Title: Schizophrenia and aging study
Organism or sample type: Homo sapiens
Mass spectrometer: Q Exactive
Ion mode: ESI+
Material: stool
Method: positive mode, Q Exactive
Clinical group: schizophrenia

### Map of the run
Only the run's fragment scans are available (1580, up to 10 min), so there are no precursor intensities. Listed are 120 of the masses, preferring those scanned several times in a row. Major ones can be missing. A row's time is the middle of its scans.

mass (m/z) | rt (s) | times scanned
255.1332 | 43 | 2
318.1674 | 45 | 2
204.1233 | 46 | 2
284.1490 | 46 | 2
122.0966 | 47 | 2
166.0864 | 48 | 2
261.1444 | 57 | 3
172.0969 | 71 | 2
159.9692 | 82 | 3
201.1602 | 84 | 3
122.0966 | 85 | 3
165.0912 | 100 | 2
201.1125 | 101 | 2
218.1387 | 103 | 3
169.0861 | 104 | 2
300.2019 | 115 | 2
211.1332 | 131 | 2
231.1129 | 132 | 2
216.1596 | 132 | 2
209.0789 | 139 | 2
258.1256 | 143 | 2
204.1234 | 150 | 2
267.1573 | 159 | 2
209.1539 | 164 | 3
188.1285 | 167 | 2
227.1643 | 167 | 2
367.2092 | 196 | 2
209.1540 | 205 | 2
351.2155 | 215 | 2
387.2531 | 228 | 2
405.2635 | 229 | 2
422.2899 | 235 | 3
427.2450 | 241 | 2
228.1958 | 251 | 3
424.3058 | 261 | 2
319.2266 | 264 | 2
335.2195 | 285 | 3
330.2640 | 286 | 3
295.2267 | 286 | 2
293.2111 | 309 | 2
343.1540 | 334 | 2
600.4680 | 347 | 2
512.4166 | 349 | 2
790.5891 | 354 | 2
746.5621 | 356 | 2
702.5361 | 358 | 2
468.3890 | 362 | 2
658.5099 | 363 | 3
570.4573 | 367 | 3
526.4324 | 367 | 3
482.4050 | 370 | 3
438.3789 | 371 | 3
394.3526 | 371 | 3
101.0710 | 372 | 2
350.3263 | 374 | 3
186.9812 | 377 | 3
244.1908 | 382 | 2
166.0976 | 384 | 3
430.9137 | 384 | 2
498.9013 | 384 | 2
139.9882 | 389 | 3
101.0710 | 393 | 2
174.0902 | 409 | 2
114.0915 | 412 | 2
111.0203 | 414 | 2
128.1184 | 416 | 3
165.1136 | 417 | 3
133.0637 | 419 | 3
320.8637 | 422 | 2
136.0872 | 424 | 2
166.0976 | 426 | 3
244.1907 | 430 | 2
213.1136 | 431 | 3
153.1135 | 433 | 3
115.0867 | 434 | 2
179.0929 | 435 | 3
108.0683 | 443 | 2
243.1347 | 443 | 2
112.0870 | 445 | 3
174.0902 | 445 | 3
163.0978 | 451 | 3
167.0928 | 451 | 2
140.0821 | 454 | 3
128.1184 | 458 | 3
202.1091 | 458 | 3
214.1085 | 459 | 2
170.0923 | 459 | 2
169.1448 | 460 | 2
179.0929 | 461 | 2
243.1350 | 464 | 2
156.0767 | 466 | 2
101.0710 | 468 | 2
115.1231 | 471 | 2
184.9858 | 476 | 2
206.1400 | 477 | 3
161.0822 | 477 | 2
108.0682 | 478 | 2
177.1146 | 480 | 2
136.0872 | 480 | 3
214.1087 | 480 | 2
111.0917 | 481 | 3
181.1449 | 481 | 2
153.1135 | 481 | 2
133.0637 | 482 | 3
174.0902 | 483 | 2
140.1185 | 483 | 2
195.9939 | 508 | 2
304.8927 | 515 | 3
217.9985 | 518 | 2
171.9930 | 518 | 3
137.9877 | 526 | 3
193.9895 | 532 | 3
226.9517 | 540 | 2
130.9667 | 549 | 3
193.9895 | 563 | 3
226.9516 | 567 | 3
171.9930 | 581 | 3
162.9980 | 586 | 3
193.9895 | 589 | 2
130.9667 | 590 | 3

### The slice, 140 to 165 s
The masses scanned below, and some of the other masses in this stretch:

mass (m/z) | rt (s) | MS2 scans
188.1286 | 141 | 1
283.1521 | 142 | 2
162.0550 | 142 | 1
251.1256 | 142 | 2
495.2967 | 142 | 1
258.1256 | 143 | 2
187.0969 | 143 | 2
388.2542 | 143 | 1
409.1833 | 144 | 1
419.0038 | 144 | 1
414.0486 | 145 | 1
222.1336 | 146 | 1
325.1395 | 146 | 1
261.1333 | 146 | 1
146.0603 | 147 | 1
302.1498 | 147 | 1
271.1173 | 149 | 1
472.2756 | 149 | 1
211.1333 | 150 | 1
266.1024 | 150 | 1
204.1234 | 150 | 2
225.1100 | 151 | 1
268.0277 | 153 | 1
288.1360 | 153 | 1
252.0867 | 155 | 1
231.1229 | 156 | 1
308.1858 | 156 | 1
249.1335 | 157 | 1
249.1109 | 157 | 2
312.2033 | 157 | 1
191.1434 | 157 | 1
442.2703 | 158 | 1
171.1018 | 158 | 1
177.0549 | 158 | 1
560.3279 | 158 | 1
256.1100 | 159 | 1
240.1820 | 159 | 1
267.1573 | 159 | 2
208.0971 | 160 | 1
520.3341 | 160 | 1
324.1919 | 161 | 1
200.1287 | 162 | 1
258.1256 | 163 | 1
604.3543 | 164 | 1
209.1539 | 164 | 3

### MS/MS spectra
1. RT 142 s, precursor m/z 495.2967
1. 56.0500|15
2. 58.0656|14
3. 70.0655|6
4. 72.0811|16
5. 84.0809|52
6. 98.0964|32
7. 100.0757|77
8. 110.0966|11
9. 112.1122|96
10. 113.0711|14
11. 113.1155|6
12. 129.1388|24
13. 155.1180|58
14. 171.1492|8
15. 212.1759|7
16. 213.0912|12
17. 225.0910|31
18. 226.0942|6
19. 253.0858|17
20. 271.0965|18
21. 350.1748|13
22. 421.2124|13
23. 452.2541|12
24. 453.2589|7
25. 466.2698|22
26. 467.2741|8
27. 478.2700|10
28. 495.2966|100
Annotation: Likely formula C28H38N4O4 ([M+H]+, ion C28H39N4O4+). Class: Macrolactams.
Candidates for C28H38N4O4 [M+H]+, with the chance of each: O=C1CC2NCCCNCCCCN(CCCN1)C(=O)CCc1ccc(O)c(c1)Oc1ccc2cc1 (in silico) (0.17); O=C1CC2NCCCNCCCCN(CCCN1)C(=O)C(Cc1ccc(O)cc1)c1cc2ccc1O (in silico) (0.03); something else (0.80)
Fragment ions: 495.2966 C28H39N4O4+ precursor; 478.2700 C28H36N3O4+ (NH3 lost); 466.2698 C27H36N3O4+ (CH3N lost); 452.2541 C26H34N3O4+ (C2H5N lost); 421.2124 C25H29N2O4+ (C3H10N2 lost); 350.1748 C22H24NO3+; 271.0965 C16H15O4+; 253.0858 C16H13O3+; 225.0910 C15H13O2+; 213.0912 C14H13O2+; 212.1759 C11H22N3O+; 171.1492 C9H19N2O+; 155.1180 C8H15N2O+; 129.1388 C7H17N2+; 113.0711 C5H9N2O+; 112.1122 C7H14N+; 110.0966 C7H12N+; 100.0757 C5H10NO+; 98.0964 C6H12N+; 84.0809 C5H10N+; 72.0811 C4H10N+; 70.0655 C4H8N+; 58.0656 C3H8N+; 56.0500 C3H6N+

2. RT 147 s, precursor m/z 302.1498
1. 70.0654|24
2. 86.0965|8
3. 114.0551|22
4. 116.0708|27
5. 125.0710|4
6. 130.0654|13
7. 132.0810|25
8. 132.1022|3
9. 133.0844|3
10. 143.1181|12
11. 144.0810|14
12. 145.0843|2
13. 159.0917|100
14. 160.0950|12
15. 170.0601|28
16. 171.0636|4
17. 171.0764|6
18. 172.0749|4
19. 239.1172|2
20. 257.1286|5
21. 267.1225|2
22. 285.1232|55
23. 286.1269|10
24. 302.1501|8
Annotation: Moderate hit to trp-pro, NC(Cc1c[nH]c2ccccc12)C(=O)N1CCCC1C(=O)O; C16H19N3O3 as [M+H]+. The formula is firmer than the structure.
Fragment ions: 302.1501 C16H20N3O3+ precursor; 285.1232 C16H17N2O3+ (NH3 lost); 257.1286 C15H17N2O2+ (CH3NO lost); 170.0601 C11H8NO+; 159.0917 C10H11N2+; 144.0810 C10H10N+; 132.0810 C9H10N+

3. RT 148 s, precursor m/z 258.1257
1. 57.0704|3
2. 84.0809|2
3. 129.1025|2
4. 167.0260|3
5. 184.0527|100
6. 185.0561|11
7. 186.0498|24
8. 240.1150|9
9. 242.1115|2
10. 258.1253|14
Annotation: Likely formula C13H20ClNO2 ([M+H]+, ion C13H21ClNO2+).
Candidates for C13H20ClNO2 [M+H]+, with the chance of each: CC(NC(C)(C)C)C(O)c1ccc(O)c(Cl)c1 (0.45); something else (0.55)
Fragment ions: 258.1253 C13H21ClNO2+ precursor; 240.1150 C13H19ClNO+ (H2O lost); 184.0527 C9H11ClNO+ (C4H10O lost)

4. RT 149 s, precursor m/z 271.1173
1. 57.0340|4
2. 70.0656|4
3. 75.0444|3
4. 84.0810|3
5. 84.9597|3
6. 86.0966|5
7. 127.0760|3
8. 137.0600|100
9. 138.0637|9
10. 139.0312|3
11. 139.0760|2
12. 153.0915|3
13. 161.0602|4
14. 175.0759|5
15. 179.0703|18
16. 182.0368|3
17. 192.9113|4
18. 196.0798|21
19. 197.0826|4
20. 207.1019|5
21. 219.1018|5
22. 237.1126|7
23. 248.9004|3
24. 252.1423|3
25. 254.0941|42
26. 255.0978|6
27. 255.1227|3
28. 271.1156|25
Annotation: Likely formula C13H18O6 ([M+H]+, ion C13H19O6+). This scan alone may not settle the call.
Fragment ions: 271.1156 C13H19O6+ precursor; 207.1019 C12H15O3+ (CH2O2 + H2O lost); 179.0703 C10H11O3+ (C3H8O3 lost); 175.0759 C11H11O2+; 137.0600 C8H9O2+; 57.0340 C3H5O+

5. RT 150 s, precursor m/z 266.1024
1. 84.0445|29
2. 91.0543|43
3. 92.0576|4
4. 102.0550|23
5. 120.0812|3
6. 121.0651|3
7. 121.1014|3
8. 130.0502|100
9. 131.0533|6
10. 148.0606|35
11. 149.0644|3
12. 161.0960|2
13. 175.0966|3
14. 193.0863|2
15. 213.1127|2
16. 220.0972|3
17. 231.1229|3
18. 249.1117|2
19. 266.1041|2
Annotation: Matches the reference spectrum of N-Phenylacetylglutamic acid. Formula C13H15NO5, ion [M+H]+, structure O=C(O)CCC(NC(=O)Cc1ccccc1)C(=O)O.
Fragment ions: 266.1041 C13H16NO5+ precursor; 220.0972 C12H14NO3+ (CH2O2 lost); 148.0606 C5H10NO4+ from *NC(CCC(=O)O)C(=O)O; 130.0502 C5H8NO3+; 102.0550 C4H8NO2+; 91.0543 C7H7+ benzyl/tropylium; 84.0445 C4H6NO+

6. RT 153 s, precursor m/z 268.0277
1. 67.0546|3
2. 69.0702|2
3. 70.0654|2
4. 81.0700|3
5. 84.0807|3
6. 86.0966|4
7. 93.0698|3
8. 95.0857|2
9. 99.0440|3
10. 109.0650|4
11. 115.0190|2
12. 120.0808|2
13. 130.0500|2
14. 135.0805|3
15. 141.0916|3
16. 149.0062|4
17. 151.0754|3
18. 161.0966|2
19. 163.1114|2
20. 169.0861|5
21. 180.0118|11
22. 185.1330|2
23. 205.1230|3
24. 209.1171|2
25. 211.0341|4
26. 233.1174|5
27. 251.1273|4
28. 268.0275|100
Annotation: Low-mass fragments fit 130.0500 C5H8NO3+, 109.0650 C7H9O+, 99.0440 C5H7O2+, 93.0698 C7H9+, 67.0546 C5H7+. No confident formula. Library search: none.

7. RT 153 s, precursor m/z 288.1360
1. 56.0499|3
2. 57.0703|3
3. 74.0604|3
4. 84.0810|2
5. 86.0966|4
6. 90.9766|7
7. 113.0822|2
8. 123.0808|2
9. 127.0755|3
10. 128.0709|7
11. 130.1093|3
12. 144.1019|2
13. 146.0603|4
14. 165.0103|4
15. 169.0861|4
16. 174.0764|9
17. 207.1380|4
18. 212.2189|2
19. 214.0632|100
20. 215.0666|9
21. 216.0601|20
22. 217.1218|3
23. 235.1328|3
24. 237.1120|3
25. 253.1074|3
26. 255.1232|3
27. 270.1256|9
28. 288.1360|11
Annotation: [M+K]+ of C15H23NO2; a weak lead is N,O-Didesvenlafaxine, CNCC(c1ccc(O)cc1)C1(O)CCCCC1 or something close to it. This ion alone may not settle the call.
Fragment ions: 288.1360 C15H23KNO2+ precursor; 270.1256 C15H21KNO+ (H2O lost); 214.0632 C11H13KNO+ (C4H10O lost); 207.1380 C13H19O2+ (C2H4KN lost); 128.0709 C6H10NO2+; 86.0966 C5H12N+

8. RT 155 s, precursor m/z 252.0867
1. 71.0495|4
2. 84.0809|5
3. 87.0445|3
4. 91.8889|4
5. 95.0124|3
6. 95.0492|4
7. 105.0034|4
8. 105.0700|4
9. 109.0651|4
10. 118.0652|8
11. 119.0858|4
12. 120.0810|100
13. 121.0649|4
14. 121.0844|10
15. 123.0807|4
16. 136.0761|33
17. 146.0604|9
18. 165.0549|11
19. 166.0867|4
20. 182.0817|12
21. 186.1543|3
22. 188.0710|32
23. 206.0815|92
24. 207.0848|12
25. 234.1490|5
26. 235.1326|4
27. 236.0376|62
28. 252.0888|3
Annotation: Likely formula C12H13NO5 ([M+H]+, ion C12H14NO5+).
Candidates for C12H13NO5 [M+H]+, with the chance of each: n-carboxyacetyl-d-phenylalanine, O=C(O)CC(=O)NC(Cc1ccccc1)C(=O)O (0.15); something else (0.85)
Fragment ions: 252.0888 C12H14NO5+ precursor; 206.0815 C11H12NO3+ (CH2O2 lost); 188.0710 C11H10NO2+ (CH2O2 + H2O lost); 182.0817 C9H12NO3+ (C3H2O2 lost); 165.0549 C9H9O3+ (C3H5NO2 lost); 146.0604 C9H8NO+; 136.0761 C8H10NO+; 123.0807 C8H11O+; 120.0810 C8H10N+; 118.0652 C8H8N+; 109.0651 C7H9O+; 105.0700 C8H9+; 95.0492 C6H7O+; 84.0809 C5H10N+; 71.0495 C4H7O+

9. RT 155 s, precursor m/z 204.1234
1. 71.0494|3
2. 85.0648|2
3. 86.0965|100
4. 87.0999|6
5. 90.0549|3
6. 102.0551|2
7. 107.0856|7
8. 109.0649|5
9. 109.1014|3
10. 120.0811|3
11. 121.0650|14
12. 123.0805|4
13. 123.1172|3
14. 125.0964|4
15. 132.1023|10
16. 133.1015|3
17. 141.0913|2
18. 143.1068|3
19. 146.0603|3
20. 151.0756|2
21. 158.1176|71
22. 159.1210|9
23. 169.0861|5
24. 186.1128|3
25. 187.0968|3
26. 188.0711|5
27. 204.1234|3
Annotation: Ion formula C9H18NO4+; adduct and structure open.
Fragment ions: 204.1234 C9H18NO4+ precursor; 169.0861 C9H13O3+ (H2O + NH3 lost); 158.1176 C8H16NO2+ (CH2O2 lost); 132.1023 C6H14NO2+ (C3H4O2 lost); 125.0964 C8H13O+ (CH5NO3 lost); 123.0805 C8H11O+; 121.0650 C8H9O+; 109.0649 C7H9O+; 107.0856 C8H11+; 86.0965 C5H12N+

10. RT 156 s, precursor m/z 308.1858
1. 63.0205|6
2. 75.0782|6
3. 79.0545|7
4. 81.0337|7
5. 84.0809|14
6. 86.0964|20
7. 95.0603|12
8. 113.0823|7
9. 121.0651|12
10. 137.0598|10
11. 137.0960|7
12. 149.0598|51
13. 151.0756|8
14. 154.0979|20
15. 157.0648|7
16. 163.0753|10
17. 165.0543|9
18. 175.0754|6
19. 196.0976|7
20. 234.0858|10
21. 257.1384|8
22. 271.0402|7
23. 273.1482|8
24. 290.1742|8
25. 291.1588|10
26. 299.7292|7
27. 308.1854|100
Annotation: Ion formula C17H26NO4+; adduct and structure open.
Fragment ions: 308.1854 C17H26NO4+ precursor; 291.1588 C17H23O4+ (NH3 lost); 290.1742 C17H24NO3+ (H2O lost); 273.1482 C17H21O3+ (H2O + NH3 lost); 196.0976 C10H14NO3+; 175.0754 C11H11O2+; 165.0543 C9H9O3+; 163.0753 C10H11O2+; 157.0648 C11H9O+; 151.0756 C9H11O2+; 149.0598 C9H9O2+; 137.0960 C9H13O+; 137.0598 C8H9O2+; 121.0651 C8H9O+; 86.0964 C5H12N+; 84.0809 C5H10N+; 81.0337 C5H5O+; 79.0545 C6H7+

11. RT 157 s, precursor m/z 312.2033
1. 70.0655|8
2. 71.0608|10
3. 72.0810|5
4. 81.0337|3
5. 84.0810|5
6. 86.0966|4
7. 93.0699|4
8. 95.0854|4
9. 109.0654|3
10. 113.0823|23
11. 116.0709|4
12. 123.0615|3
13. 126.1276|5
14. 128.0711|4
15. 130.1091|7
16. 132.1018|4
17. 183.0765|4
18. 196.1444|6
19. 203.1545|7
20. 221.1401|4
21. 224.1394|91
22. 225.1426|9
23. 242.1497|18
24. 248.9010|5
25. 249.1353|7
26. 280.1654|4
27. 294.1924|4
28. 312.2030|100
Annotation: Ranked ion formulas (unconfirmed): C14H26N5O3+, score 0.87. The first would be C14H25N5O3 as [M+H]+. If C14H26N5O3+: assigned product ions: 294.1924 C14H24N5O2+, 249.1353 C12H17N4O2+, 242.1497 C11H20N3O3+, 224.1394 C11H18N3O2+, 203.1545 C13H19N2+, 196.1444 C10H18N3O+, 183.0765 C8H11N2O3+, 132.1018 C6H14NO2+, 126.1276 C8H16N+, 116.0709 C5H10NO2+, 113.0823 C4H9N4+, 95.0854 C7H11+, 93.0699 C7H9+, 86.0966 C5H12N+, 84.0810 C5H10N+, 72.0810 C4H10N+, 71.0608 C3H7N2+, 70.0655 C4H8N+. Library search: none.

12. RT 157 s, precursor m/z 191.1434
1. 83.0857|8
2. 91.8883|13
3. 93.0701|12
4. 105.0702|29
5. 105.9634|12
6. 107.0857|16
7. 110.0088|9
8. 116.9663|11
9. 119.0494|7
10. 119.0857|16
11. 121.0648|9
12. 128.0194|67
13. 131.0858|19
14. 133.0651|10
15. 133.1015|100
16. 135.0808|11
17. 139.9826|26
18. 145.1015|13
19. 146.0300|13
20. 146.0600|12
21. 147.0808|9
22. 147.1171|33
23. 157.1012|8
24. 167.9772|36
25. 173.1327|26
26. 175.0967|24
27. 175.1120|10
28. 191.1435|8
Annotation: Ion formula C13H19O+; adduct and structure open.
Fragment ions: 191.1435 C13H19O+ precursor; 175.1120 C12H15O+ (CH4 lost); 173.1327 C13H17+ (H2O lost); 157.1012 C12H13+; 147.1171 C11H15+ (C2H4O lost); 147.0808 C10H11O+ (C3H8 lost); 145.1015 C11H13+ (C2H6O lost); 135.0808 C9H11O+ (C4H8 lost); 133.1015 C10H13+ (C3H6O lost); 133.0651 C9H9O+ (C4H10 lost); 131.0858 C10H11+ (C3H8O lost); 121.0648 C8H9O+ (C5H10 lost); 119.0857 C9H11+ (C4H8O lost); 119.0494 C8H7O+ (C5H12 lost); 107.0857 C8H11+ (C5H8O lost); 105.0702 C8H9+ (C5H10O lost); 93.0701 C7H9+ (C6H10O lost); 83.0857 C6H11+

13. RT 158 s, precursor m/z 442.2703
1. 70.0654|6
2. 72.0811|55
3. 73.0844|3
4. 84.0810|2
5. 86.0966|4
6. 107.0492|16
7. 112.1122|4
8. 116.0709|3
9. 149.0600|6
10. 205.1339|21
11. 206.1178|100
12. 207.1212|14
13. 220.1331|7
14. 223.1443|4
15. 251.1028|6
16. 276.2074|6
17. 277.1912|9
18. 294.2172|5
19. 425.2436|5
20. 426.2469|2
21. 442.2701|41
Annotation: Likely formula C25H35N3O4 ([M+H]+, ion C25H36N3O4+).
Candidates for C25H35N3O4 [M+H]+, with the chance of each: NCCCCN(CCCNC(=O)CCc1ccc(O)cc1)C(=O)CCc1ccc(O)cc1 (in silico) (0.17); O=C(CCc1ccc(O)cc1)NCCCCNCCCNC(=O)CCc1ccc(O)cc1 (in silico) (0.03); something else (0.80)
Fragment ions: 442.2701 C25H36N3O4+ precursor; 425.2436 C25H33N2O4+ (NH3 lost); 294.2172 C16H28N3O2+; 277.1912 C16H25N2O2+; 276.2074 C16H26N3O+; 251.1028 C12H15N2O4+; 223.1443 C12H19N2O2+; 220.1331 C13H18NO2+; 206.1178 C12H16NO2+; 205.1339 C12H17N2O+; 149.0600 C9H9O2+; 112.1122 C7H14N+; 107.0492 C7H7O+; 86.0966 C5H12N+; 72.0811 C4H10N+; 70.0654 C4H8N+

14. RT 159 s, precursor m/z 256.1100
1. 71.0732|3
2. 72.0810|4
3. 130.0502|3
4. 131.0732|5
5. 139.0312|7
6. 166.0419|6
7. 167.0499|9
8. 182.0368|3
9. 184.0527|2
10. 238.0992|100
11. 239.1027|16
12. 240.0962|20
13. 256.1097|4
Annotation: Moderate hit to Radafaxine, CC1NC(C)(C)COC1(O)c1cccc(Cl)c1; C13H18ClNO2 as [M+H]+. The formula is firmer than the structure. The spectrum does not separate it from hydroxybupropion (CC(NC(C)(C)CO)C(=O)c1cccc(Cl)c1).
Fragment ions: 256.1097 C13H19ClNO2+ precursor; 238.0992 C13H17ClNO+ (H2O lost); 184.0527 C9H11ClNO+ (C4H8O lost); 182.0368 C9H9ClNO+ (C4H10O lost); 166.0419 C9H9ClN+ (C4H10O2 lost); 139.0312 C8H8Cl+; 72.0810 C4H10N+

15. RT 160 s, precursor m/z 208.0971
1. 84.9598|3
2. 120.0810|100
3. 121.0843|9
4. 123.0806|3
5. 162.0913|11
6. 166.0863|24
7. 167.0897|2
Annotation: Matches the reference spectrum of N-acetylphenylalanine. Formula C11H13NO3, ion [M+H]+, structure O=C(O)C(Cc1ccccc1)NC(C)=O.
Fragment ions: 166.0863 C9H12NO2+ (C2H2O lost); 162.0913 C10H12NO+ (CH2O2 lost); 120.0810 C8H10N+ phenylalanine immonium

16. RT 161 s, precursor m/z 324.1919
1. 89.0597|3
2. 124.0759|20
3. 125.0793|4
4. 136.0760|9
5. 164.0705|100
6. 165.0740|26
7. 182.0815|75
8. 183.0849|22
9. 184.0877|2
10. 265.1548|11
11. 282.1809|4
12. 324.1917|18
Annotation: Ion formula probably C16H26N3O4+.
Fragment ions: 324.1917 C16H26N3O4+ precursor; 282.1809 C14H24N3O3+ (C2H2O lost); 265.1548 C14H21N2O3+ (C2H5NO lost); 182.0815 C9H12NO3+; 164.0705 C9H10NO2+; 136.0760 C8H10NO+; 124.0759 C7H10NO+

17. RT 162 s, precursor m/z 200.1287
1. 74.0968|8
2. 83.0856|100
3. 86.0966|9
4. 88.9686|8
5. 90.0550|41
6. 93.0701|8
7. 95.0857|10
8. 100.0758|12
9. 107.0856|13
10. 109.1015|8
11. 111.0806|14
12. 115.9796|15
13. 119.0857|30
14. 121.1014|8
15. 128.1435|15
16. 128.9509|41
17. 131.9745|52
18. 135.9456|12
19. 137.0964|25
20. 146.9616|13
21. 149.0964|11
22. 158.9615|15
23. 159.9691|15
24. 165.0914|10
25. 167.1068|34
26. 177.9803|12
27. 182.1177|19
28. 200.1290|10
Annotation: Ion formula probably C10H18NO3+.
Candidates for C10H17NO3 [M+H]+, with the chance of each: 3-(cyclohexanecarbonylamino)propanoic acid, O=C(O)CCNC(=O)C1CCCCC1 (0.10); 2-(cyclohexanecarbonylamino)propanoic acid, CC(NC(=O)C1CCCCC1)C(=O)O (0.03); something else (0.87)
Fragment ions: 200.1290 C10H18NO3+ precursor; 182.1177 C10H16NO2+ (H2O lost); 165.0914 C10H13O2+ (H2O + NH3 lost); 137.0964 C9H13O+ (CH5NO2 lost); 128.1435 C8H18N+ (C2O3 lost); 121.1014 C9H13+ (CH5NO3 lost); 119.0857 C9H11+; 111.0806 C7H11O+ (C3H7NO2 lost); 109.1015 C8H13+ (C2H5NO3 lost); 107.0856 C8H11+ (C2H7NO3 lost); 100.0758 C5H10NO+; 95.0857 C7H11+; 93.0701 C7H9+; 90.0550 C3H8NO2+; 86.0966 C5H12N+; 83.0856 C6H11+; 74.0968 C4H12N+

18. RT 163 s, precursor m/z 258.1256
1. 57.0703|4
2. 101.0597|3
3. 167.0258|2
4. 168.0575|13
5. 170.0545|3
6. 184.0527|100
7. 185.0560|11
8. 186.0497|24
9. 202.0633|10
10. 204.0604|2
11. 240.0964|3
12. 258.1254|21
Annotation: Likely formula C13H20ClNO2 ([M+H]+, ion C13H21ClNO2+).
Candidates for C13H20ClNO2 [M+H]+, with the chance of each: CC(NC(C)(C)C)C(O)c1ccc(O)c(Cl)c1 (0.45); something else (0.55)
Fragment ions: 258.1254 C13H21ClNO2+ precursor; 202.0633 C9H13ClNO2+ (C4H8 lost); 184.0527 C9H11ClNO+ (C4H10O lost); 168.0575 C9H11ClN+ (C4H10O2 lost)

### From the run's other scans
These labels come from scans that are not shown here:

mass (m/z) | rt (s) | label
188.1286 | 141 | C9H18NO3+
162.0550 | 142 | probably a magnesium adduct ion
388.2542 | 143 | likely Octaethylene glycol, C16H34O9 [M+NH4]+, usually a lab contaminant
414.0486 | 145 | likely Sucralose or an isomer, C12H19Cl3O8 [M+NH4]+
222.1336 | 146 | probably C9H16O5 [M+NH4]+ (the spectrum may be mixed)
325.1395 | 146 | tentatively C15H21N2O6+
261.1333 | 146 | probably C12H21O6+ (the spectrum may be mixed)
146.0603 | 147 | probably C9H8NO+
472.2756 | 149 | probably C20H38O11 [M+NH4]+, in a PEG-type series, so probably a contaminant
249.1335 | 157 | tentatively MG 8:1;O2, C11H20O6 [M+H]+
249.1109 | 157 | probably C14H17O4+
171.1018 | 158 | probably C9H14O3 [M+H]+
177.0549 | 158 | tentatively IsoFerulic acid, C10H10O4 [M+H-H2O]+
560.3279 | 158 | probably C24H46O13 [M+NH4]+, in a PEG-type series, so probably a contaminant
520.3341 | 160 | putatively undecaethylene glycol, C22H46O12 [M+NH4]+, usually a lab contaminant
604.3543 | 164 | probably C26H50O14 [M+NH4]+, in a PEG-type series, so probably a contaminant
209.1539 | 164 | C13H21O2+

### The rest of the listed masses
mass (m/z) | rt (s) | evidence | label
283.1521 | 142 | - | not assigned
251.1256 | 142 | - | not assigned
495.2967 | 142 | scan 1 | probably C28H38N4O4 [M+H]+
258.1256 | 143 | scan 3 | probably C13H20ClNO2 [M+H]+
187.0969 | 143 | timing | probably [M+H-H2O]+ of the molecule that gives 222.1336 (C9H16O5)
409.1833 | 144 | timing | probably [M+K]+ of the molecule that gives 388.2542 (likely Octaethylene glycol), usually a lab contaminant
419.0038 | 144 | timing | probably [M+Na]+ of the molecule that gives 414.0486 (likely Sucralose or an isomer)
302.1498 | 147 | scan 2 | tentatively trp-pro or an isomer, C16H19N3O3 [M+H]+
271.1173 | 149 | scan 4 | probably C13H18O6 [M+H]+
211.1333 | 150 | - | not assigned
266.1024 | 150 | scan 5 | putatively N-Phenylacetylglutamic acid, C13H15NO5 [M+H]+
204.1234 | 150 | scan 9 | C9H18NO4+
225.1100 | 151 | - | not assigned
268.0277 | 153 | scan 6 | not assigned
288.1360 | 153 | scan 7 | tentatively N,O-Didesvenlafaxine or an isomer, C15H23NO2 [M+K]+
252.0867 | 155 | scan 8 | probably C12H13NO5 [M+H]+
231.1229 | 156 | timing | probably [M+H-H2O]+ of the molecule that gives 249.1335 (tentatively MG 8:1;O2)
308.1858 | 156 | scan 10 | C17H26NO4+
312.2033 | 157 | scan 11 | not assigned
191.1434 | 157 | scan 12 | C13H19O+
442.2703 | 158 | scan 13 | probably C25H35N3O4 [M+H]+
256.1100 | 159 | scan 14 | tentatively Radafaxine or an isomer, C13H18ClNO2 [M+H]+
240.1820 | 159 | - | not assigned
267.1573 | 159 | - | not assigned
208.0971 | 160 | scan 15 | putatively N-acetylphenylalanine, C11H13NO3 [M+H]+
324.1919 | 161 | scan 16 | tentatively C16H26N3O4+
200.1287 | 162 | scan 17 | tentatively C10H18NO3+
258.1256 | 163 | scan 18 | probably C13H20ClNO2 [M+H]+

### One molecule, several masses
- At 143 s, 2 masses probably come from one molecule, likely Octaethylene glycol (C16H34O9), usually a lab contaminant: 388.2542 [M+NH4]+ and 409.1833 [M+K]+.
- At 145 s, 2 masses probably come from one molecule, likely Sucralose or an isomer (C12H19Cl3O8): 414.0486 [M+NH4]+ and 419.0038 [M+Na]+.
- At 146 s, 2 masses probably come from one molecule, C9H16O5: 222.1336 [M+NH4]+ and 187.0969 [M+H-H2O]+.
- At 157 s, 2 masses probably come from one molecule, tentatively MG 8:1;O2 (C11H20O6): 249.1335 [M+H]+ and 231.1229 [M+H-H2O]+.